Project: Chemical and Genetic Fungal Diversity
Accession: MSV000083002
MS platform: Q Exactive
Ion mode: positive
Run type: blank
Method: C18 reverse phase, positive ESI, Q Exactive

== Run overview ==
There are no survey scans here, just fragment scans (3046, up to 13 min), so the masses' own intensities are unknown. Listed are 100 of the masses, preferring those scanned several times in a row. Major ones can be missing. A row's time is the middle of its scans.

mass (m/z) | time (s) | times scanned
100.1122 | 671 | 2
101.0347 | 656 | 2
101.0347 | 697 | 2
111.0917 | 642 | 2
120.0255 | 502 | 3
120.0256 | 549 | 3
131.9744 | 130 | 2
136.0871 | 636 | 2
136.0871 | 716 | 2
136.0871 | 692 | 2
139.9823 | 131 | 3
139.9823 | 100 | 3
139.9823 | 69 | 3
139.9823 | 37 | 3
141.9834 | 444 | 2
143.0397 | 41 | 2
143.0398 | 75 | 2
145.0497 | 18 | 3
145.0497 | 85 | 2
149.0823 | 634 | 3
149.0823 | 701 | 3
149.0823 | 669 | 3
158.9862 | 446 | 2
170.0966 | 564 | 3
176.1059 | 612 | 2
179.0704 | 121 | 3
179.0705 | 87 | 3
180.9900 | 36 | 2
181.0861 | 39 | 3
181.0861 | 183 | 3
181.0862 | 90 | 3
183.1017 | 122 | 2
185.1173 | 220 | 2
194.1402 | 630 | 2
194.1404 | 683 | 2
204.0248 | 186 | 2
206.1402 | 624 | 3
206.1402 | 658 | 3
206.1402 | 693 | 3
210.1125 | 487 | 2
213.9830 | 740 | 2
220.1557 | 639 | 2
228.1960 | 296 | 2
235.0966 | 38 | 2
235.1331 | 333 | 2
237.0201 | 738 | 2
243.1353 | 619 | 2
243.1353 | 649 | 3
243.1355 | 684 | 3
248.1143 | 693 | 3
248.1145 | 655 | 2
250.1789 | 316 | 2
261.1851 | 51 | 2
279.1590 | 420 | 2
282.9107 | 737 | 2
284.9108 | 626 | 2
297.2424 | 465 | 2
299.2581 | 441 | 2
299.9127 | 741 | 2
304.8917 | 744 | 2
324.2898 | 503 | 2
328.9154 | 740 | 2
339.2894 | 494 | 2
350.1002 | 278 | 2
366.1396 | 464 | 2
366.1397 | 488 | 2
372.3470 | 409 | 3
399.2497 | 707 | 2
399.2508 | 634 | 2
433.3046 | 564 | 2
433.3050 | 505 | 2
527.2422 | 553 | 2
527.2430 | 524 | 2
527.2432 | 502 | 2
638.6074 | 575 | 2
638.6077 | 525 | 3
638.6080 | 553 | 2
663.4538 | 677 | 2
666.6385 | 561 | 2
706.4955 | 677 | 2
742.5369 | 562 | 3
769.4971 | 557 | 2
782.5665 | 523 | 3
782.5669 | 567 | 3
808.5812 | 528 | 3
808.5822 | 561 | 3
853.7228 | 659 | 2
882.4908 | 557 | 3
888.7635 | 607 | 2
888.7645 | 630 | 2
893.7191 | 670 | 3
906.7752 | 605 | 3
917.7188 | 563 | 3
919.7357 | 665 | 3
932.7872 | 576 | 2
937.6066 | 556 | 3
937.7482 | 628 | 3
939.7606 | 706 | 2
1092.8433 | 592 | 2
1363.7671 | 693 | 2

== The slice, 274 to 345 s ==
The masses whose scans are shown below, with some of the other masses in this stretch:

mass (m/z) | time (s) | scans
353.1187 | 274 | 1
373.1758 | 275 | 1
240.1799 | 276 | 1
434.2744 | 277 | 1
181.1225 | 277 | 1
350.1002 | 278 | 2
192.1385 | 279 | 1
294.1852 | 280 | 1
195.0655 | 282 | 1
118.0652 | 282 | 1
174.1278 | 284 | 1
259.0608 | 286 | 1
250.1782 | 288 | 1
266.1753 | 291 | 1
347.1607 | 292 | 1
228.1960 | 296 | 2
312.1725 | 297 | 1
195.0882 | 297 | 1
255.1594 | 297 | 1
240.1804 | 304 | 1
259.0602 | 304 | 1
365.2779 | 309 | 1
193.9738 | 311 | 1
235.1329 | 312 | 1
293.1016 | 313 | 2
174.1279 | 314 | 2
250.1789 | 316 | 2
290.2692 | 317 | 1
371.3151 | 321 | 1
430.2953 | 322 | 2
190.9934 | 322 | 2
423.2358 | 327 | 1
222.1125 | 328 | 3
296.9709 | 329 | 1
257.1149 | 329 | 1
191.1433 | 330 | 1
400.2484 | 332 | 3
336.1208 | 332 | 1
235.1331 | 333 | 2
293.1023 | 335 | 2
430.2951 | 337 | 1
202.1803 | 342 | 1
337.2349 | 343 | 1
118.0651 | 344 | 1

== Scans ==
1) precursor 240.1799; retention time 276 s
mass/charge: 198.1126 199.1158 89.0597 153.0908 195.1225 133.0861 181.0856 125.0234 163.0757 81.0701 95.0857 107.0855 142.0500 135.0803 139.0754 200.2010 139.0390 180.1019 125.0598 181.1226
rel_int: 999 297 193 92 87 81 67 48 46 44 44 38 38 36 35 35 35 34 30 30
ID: Tentative composition C10H26NO5+. The call may need more than this one scan. Much of the strong signal is not assigned to this ion.

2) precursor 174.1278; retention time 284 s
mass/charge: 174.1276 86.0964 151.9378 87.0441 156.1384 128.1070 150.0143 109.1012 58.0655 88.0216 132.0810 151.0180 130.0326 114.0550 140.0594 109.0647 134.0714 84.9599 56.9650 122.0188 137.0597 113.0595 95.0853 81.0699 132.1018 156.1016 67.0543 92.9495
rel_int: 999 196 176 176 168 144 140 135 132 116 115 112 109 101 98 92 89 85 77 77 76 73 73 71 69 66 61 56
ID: Tentative composition C12H16N+.

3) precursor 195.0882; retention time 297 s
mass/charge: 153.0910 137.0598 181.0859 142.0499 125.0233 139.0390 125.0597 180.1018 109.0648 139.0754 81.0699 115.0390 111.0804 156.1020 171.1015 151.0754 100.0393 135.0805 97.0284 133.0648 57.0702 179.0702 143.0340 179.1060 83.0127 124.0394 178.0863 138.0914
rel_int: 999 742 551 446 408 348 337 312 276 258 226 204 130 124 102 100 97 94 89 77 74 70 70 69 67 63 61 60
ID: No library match. Formula: undetermined. Small ions: 156.1020 C8H14NO2+, 142.0499 C6H8NO3+, 139.0390 C7H7O3+, 138.0914 C8H12NO+, 135.0805 C9H11O+, 125.0597 C7H9O2+, 125.0233 C6H5O3+, 124.0394 C6H6NO2+, 100.0393 C4H6NO2+, 57.0702 C4H9+.

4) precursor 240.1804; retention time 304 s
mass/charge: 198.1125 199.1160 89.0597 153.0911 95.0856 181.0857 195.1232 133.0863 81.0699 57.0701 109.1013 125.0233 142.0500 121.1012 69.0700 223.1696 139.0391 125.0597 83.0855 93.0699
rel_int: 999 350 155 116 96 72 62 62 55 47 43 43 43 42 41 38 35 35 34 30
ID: Tentative composition C10H26NO5+. The call may need more than this one scan. Much of the strong signal is not assigned to this ion.

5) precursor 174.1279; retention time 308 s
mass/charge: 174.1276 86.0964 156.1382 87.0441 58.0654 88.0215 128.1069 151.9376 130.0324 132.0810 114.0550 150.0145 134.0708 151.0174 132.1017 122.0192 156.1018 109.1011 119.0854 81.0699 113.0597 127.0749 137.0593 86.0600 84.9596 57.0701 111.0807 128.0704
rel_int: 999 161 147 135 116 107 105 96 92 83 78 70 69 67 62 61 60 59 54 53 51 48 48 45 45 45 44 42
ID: Tentative composition C12H16N+.

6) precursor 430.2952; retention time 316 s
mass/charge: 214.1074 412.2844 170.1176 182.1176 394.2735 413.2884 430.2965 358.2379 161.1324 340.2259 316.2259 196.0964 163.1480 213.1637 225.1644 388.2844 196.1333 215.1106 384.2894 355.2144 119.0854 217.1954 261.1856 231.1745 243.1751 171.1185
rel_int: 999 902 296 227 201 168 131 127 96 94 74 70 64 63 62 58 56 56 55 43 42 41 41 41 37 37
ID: C26H39NO4, [M+H]+, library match (level 2). SMILES CCC(C)c1c(O)c(C(=O)C2C3C(C)CC(C)CC3C=CC2C2(C)OC2C)c(O)n1C.
Fragment ions:
  119.0854: C9H11+
  161.1324: C12H17+
  163.1480: C12H19+
  170.1176: C9H16NO2+
  182.1176: C10H16NO2+
  196.0964: C10H14NO3+
  196.1333: C11H18NO2+
  213.1637: C16H21+
  214.1074: C10H16NO4+
  217.1954: C16H25+
  225.1644: C17H21+
  231.1745: C16H23O+
  243.1751: C17H23O+
  261.1856: C17H25O2+
  340.2259: C22H30NO2+
  358.2379: C22H32NO3+
  384.2894: C25H38NO2+
  388.2844: C24H38NO3+
  394.2735: C26H36NO2+
  412.2844: C26H38NO3+
  430.2965: C26H40NO4+ precursor

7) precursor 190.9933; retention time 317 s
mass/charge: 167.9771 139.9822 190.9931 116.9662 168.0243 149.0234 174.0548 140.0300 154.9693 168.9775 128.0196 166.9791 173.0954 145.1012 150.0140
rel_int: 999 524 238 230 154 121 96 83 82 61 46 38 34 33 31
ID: Reads as inorganic or metal-containing ion.

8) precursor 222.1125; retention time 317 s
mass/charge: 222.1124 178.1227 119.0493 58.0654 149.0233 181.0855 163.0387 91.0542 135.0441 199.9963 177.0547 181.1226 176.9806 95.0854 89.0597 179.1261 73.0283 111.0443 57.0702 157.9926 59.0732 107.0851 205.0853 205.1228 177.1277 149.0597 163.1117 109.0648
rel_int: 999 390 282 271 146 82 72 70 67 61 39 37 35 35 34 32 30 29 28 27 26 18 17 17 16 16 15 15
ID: Composition C12H16NO3+; not identified further.
Possible structures for C12H16NO3 [M]+ (probability):
  C[N+](C)(C)C(C(=O)O)C(=O)c1ccccc1 (in silico) (8%)
  C[N+](C)(C)CC(=O)c1ccc(C(=O)O)cc1 (in silico) (7%)
  none of these (85%)
Fragment ions:
  57.0702: C4H9+
  58.0654: C3H8N+
  73.0283: C3H5O2+
  91.0542: C7H7+
  95.0854: C7H11+
  107.0851: C8H11+
  111.0443: C6H7O2+
  119.0493: C8H7O+
  135.0441: C8H7O2+
  149.0233: C8H5O3+
  149.0597: C9H9O2+
  163.0387: C9H7O3+
  177.0547: C10H9O3+
  178.1227: C11H16NO+
  181.0855: C10H13O3+
  205.0853: C12H13O3+
  222.1124: C12H16NO3+ precursor

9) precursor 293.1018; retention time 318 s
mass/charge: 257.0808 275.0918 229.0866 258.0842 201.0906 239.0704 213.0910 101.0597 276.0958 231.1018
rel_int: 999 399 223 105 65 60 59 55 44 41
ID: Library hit: Altenuene; C15H16O6; [M+H]+; COc1cc(O)c2c(c1)C1=CC(O)C(O)CC1(C)OC2=O. Class: Benzopyrans.
Fragment ions:
  213.0910: C14H13O2+
  229.0866: C14H13O3+
  231.1018: C14H15O3+
  239.0704: C15H11O3+
  257.0808: C15H13O4+
  275.0918: C15H15O5+

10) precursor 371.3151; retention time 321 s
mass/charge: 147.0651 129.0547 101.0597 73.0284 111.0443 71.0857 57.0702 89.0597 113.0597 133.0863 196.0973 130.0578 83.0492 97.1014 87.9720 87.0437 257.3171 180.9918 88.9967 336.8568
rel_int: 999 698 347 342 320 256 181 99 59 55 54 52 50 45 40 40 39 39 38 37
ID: C22H42O4, [M+H]+: Di(2-ethylhexyl) adipate or an isomer (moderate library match). C(CC)(CCCC)COC(=O)CCCCC(=O)OCC(CC)CCCC. Belongs to Lipids and lipid-like molecules > Fatty Acyls.
Fragment ions:
  57.0702: C4H9+
  71.0857: C5H11+
  101.0597: C5H9O2+
  111.0443: C6H7O2+
  129.0547: C6H9O3+
  147.0651: C6H11O4+

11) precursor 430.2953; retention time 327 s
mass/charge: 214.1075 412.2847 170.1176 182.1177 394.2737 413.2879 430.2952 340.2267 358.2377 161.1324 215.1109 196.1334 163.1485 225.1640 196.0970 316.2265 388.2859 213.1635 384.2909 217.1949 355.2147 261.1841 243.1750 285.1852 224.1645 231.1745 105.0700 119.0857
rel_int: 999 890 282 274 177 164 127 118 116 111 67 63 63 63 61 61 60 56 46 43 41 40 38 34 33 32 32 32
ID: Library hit: CCC(C)c1c(O)c(C(=O)C2C3C(C)CC(C)CC3C=CC2C2(C)OC2C)c(O)n1C; C26H39NO4; [M+H]+.
Fragment ions:
  105.0700: C8H9+
  119.0857: C9H11+
  161.1324: C12H17+
  163.1485: C12H19+
  170.1176: C9H16NO2+
  182.1177: C10H16NO2+
  196.0970: C10H14NO3+
  196.1334: C11H18NO2+
  213.1635: C16H21+
  214.1075: C10H16NO4+
  217.1949: C16H25+
  224.1645: C13H22NO2+
  225.1640: C17H21+
  231.1745: C16H23O+
  243.1750: C17H23O+
  261.1841: C17H25O2+
  285.1852: C19H25O2+
  316.2265: C20H30NO2+
  340.2267: C22H30NO2+
  358.2377: C22H32NO3+
  384.2909: C25H38NO2+
  388.2859: C24H38NO3+
  394.2737: C26H36NO2+
  412.2847: C26H38NO3+
  430.2952: C26H40NO4+ precursor

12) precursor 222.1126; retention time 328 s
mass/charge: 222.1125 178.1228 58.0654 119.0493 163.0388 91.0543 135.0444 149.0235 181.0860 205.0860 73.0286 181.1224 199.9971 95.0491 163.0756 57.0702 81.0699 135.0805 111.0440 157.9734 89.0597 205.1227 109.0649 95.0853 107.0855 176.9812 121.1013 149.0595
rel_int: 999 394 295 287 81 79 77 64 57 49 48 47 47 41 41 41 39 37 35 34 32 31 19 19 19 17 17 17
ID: Composition C12H16NO3+; not identified further.
Fragment ions:
  57.0702: C4H9+
  58.0654: C3H8N+
  73.0286: C3H5O2+
  81.0699: C6H9+
  91.0543: C7H7+
  95.0491: C6H7O+
  95.0853: C7H11+
  107.0855: C8H11+
  109.0649: C7H9O+
  111.0440: C6H7O2+
  119.0493: C8H7O+
  121.1013: C9H13+
  135.0444: C8H7O2+
  135.0805: C9H11O+
  149.0235: C8H5O3+
  149.0595: C9H9O2+
  163.0388: C9H7O3+
  163.0756: C10H11O2+
  178.1228: C11H16NO+
  181.0860: C10H13O3+
  205.0860: C12H13O3+
  222.1125: C12H16NO3+ precursor

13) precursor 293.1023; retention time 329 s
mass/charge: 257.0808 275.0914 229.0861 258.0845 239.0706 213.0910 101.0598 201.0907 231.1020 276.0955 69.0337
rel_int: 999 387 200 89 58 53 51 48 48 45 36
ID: [M+H]+, C15H16O6, COc1cc(O)c2c(c1)C1=CC(O)C(O)CC1(C)OC2=O, Altenuene [level 2]. Belongs to Benzopyrans.
Fragment ions:
  69.0337: C4H5O+
  213.0910: C14H13O2+
  229.0861: C14H13O3+
  231.1020: C14H15O3+
  239.0706: C15H11O3+
  257.0808: C15H13O4+
  275.0914: C15H15O5+

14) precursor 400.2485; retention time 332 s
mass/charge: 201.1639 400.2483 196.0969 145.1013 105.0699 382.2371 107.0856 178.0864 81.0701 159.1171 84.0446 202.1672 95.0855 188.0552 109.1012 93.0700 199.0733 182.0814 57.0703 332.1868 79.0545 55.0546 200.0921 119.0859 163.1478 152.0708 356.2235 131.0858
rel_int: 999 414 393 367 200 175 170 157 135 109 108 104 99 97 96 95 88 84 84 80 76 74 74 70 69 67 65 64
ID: C24H33NO4, [M+H]+: Altersetin or an isomer (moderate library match). CC=CC=CC1C=CC2CC(C)CCC2C1(C)C(O)=C1C(=O)C(C(C)O)N=C1O The isomer CC=CC=CC1C=CC2CC(C)CCC2C1(C)C(=O)c1c(O)[nH]c(C(C)O)c1O fits about as well. Compound class: Organoheterocyclic compounds > Pyrrolines.
Fragment ions:
  79.0545: C6H7+
  81.0701: C6H9+
  84.0446: C4H6NO+
  93.0700: C7H9+
  95.0855: C7H11+
  105.0699: C8H9+
  107.0856: C8H11+
  109.1012: C8H13+
  119.0859: C9H11+
  131.0858: C10H11+
  145.1013: C11H13+
  152.0708: C8H10NO2+
  159.1171: C12H15+
  163.1478: C12H19+
  178.0864: C10H12NO2+
  182.0814: C9H12NO3+
  196.0969: C10H14NO3+
  201.1639: C15H21+
  332.1868: C19H26NO4+
  382.2371: C24H32NO3+
  400.2483: C24H34NO4+ precursor

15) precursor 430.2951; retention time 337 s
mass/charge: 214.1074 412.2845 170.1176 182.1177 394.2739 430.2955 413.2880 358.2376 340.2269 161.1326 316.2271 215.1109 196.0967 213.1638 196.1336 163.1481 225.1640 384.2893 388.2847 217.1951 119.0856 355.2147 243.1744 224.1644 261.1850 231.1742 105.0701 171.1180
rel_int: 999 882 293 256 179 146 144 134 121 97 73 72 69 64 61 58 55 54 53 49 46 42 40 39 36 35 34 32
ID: C26H39NO4, [M+H]+, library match (level 2). SMILES CCC(C)c1c(O)c(C(=O)C2C3C(C)CC(C)CC3C=CC2C2(C)OC2C)c(O)n1C.
Fragment ions:
  105.0701: C8H9+
  119.0856: C9H11+
  161.1326: C12H17+
  163.1481: C12H19+
  170.1176: C9H16NO2+
  182.1177: C10H16NO2+
  196.0967: C10H14NO3+
  196.1336: C11H18NO2+
  213.1638: C16H21+
  214.1074: C10H16NO4+
  217.1951: C16H25+
  224.1644: C13H22NO2+
  225.1640: C17H21+
  231.1742: C16H23O+
  243.1744: C17H23O+
  261.1850: C17H25O2+
  316.2271: C20H30NO2+
  340.2269: C22H30NO2+
  358.2376: C22H32NO3+
  384.2893: C25H38NO2+
  388.2847: C24H38NO3+
  394.2739: C26H36NO2+
  412.2845: C26H38NO3+
  430.2955: C26H40NO4+ precursor

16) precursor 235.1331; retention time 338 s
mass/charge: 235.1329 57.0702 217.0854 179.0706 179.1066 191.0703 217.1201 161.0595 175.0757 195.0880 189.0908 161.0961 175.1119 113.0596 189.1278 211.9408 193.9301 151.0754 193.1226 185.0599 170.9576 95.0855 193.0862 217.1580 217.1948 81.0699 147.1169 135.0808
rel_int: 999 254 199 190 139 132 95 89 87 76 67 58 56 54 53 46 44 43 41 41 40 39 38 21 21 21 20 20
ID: Composition C14H19O3+; not identified further.
Possible structures for C14H18O3 [M+H]+ (probability):
  Stiripentol, CC(C)(C)C(O)C=Cc1ccc2c(c1)OCO2 (14%)
  none of these (86%)
Fragment ions:
  57.0702: C4H9+
  81.0699: C6H9+
  95.0855: C7H11+
  113.0596: C6H9O2+
  135.0808: C9H11O+
  147.1169: C11H15+
  151.0754: C9H11O2+
  161.0595: C10H9O2+
  161.0961: C11H13O+
  175.0757: C11H11O2+
  175.1119: C12H15O+
  179.0706: C10H11O3+
  179.1066: C11H15O2+
  189.0908: C12H13O2+
  189.1278: C13H17O+
  191.0703: C11H11O3+
  193.0862: C11H13O3+
  193.1226: C12H17O2+
  235.1329: C14H19O3+ precursor

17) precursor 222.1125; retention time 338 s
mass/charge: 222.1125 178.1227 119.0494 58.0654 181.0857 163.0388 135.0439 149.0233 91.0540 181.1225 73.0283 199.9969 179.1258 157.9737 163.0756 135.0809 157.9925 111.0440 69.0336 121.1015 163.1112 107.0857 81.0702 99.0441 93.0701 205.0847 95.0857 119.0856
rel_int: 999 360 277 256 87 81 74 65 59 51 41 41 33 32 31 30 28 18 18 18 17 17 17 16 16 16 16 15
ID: Composition C12H16NO3+; not identified further.
Possible structures for C12H16NO3 [M]+ (probability):
  C[N+](C)(C)C(C(=O)O)C(=O)c1ccccc1 (in silico) (8%)
  C[N+](C)(C)CC(=O)c1ccc(C(=O)O)cc1 (in silico) (7%)
  none of these (85%)
Fragment ions:
  58.0654: C3H8N+
  69.0336: C4H5O+
  73.0283: C3H5O2+
  81.0702: C6H9+
  91.0540: C7H7+
  93.0701: C7H9+
  95.0857: C7H11+
  99.0441: C5H7O2+
  107.0857: C8H11+
  111.0440: C6H7O2+
  119.0494: C8H7O+
  119.0856: C9H11+
  121.1015: C9H13+
  135.0439: C8H7O2+
  135.0809: C9H11O+
  149.0233: C8H5O3+
  163.0388: C9H7O3+
  163.0756: C10H11O2+
  163.1112: C11H15O+
  178.1227: C11H16NO+
  181.0857: C10H13O3+
  222.1125: C12H16NO3+ precursor

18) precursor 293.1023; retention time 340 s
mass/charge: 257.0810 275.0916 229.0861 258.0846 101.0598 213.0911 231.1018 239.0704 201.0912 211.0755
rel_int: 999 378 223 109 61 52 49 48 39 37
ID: C15H16O6, seen as [M+H]+. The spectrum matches Altenuene, c1c(OC)cc(O)c2c1C1=CC(O)C(O)CC1(C)OC2=O (MSI level 2). Compound class: Organoheterocyclic compounds > Benzopyrans.
Fragment ions:
  213.0911: C14H13O2+
  229.0861: C14H13O3+
  231.1018: C14H15O3+
  239.0704: C15H11O3+
  257.0810: C15H13O4+
  275.0916: C15H15O5+

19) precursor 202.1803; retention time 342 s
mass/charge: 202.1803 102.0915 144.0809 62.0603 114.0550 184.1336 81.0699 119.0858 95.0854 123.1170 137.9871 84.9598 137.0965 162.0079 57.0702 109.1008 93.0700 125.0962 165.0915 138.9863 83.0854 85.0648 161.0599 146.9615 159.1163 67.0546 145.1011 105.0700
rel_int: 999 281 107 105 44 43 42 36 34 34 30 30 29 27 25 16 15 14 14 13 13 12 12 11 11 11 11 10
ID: Composition C11H24NO2+; not identified further.
Fragment ions:
  57.0702: C4H9+
  62.0603: C2H8NO+
  81.0699: C6H9+
  83.0854: C6H11+
  85.0648: C5H9O+
  93.0700: C7H9+
  95.0854: C7H11+
  102.0915: C5H12NO+
  109.1008: C8H13+
  123.1170: C9H15+
  125.0962: C8H13O+
  202.1803: C11H24NO2+ precursor

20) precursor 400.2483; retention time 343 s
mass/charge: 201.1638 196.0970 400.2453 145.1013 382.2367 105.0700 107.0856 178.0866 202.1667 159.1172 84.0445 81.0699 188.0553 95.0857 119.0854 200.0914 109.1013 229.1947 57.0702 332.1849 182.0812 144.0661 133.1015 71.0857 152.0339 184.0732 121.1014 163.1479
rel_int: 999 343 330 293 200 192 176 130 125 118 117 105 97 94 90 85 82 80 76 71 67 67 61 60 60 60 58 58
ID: C24H33NO4, [M+H]+: Altersetin or an isomer (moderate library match). CC=CC=CC1C=CC2CC(C)CCC2C1(C)C(O)=C1C(=O)C(C(C)O)N=C1O Could also be CC=CC=CC1C=CC2CC(C)CCC2C1(C)C(=O)c1c(O)[nH]c(C(C)O)c1O. Belongs to Organoheterocyclic compounds > Pyrrolines.
Fragment ions:
  81.0699: C6H9+
  84.0445: C4H6NO+
  95.0857: C7H11+
  105.0700: C8H9+
  107.0856: C8H11+
  109.1013: C8H13+
  119.0854: C9H11+
  121.1014: C9H13+
  133.1015: C10H13+
  145.1013: C11H13+
  152.0339: C7H6NO3+
  159.1172: C12H15+
  163.1479: C12H19+
  178.0866: C10H12NO2+
  182.0812: C9H12NO3+
  196.0970: C10H14NO3+
  201.1638: C15H21+
  332.1849: C19H26NO4+
  382.2367: C24H32NO3+
  400.2453: C24H34NO4+ precursor

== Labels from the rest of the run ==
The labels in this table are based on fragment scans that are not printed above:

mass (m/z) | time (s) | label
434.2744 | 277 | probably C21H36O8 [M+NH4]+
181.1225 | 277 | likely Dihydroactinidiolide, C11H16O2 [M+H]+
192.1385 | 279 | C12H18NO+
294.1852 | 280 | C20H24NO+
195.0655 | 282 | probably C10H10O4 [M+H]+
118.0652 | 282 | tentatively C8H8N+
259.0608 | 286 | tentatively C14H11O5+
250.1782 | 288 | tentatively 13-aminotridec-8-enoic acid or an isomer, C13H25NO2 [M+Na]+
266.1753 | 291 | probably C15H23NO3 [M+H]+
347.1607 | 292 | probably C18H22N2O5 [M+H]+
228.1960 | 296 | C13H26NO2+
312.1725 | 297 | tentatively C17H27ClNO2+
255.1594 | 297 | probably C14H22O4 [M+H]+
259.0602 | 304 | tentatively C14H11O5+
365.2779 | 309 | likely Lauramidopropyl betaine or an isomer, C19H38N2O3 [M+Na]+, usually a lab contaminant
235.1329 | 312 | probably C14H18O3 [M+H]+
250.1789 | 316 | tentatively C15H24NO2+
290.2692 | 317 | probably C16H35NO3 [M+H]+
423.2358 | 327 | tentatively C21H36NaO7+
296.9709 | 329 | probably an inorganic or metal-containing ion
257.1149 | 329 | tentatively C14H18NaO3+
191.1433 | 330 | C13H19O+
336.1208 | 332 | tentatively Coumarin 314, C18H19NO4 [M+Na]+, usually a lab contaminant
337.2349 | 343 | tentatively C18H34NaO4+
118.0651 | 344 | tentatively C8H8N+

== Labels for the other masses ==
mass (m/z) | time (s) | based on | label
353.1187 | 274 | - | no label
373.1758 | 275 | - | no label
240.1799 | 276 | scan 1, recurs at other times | tentatively C10H26NO5+ (the spectrum may be mixed) (perhaps background, or a peak's tail)
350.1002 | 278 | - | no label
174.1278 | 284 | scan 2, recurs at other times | tentatively C12H16N+ (perhaps background, or a peak's tail)
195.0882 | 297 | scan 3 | no label
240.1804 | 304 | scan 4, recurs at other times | tentatively C10H26NO5+ (the spectrum may be mixed) (perhaps background, or a peak's tail)
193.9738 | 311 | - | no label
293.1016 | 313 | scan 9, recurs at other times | putatively Altenuene, C15H16O6 [M+H]+ (perhaps background, or a peak's tail)
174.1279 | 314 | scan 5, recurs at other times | tentatively C12H16N+ (perhaps background, or a peak's tail)
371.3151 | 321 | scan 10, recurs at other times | tentatively Di(2-ethylhexyl) adipate or an isomer, C22H42O4 [M+H]+, usually a lab contaminant (perhaps background, or a peak's tail)
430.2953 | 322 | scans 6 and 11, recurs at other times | putatively CCC(C)c1c(O)c(C(=O)C2C3C(C)CC(C)CC3C=CC2C2(C)OC2C)c(O)n1C, C26H39NO4 [M+H]+ (perhaps background, or a peak's tail)
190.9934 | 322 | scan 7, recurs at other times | probably an inorganic or metal-containing ion (perhaps background, or a peak's tail)
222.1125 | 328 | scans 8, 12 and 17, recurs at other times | C12H16NO3+ (perhaps background, or a peak's tail)
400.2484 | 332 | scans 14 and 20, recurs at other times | tentatively Altersetin or an isomer, C24H33NO4 [M+H]+ (perhaps background, or a peak's tail)
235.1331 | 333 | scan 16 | C14H19O3+
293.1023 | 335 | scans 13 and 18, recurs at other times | putatively Altenuene, C15H16O6 [M+H]+ (perhaps background, or a peak's tail)
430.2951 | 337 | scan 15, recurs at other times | putatively CCC(C)c1c(O)c(C(=O)C2C3C(C)CC(C)CC3C=CC2C2(C)OC2C)c(O)n1C, C26H39NO4 [M+H]+ (perhaps background, or a peak's tail)
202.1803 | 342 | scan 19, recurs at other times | C11H24NO2+ (perhaps background, or a peak's tail)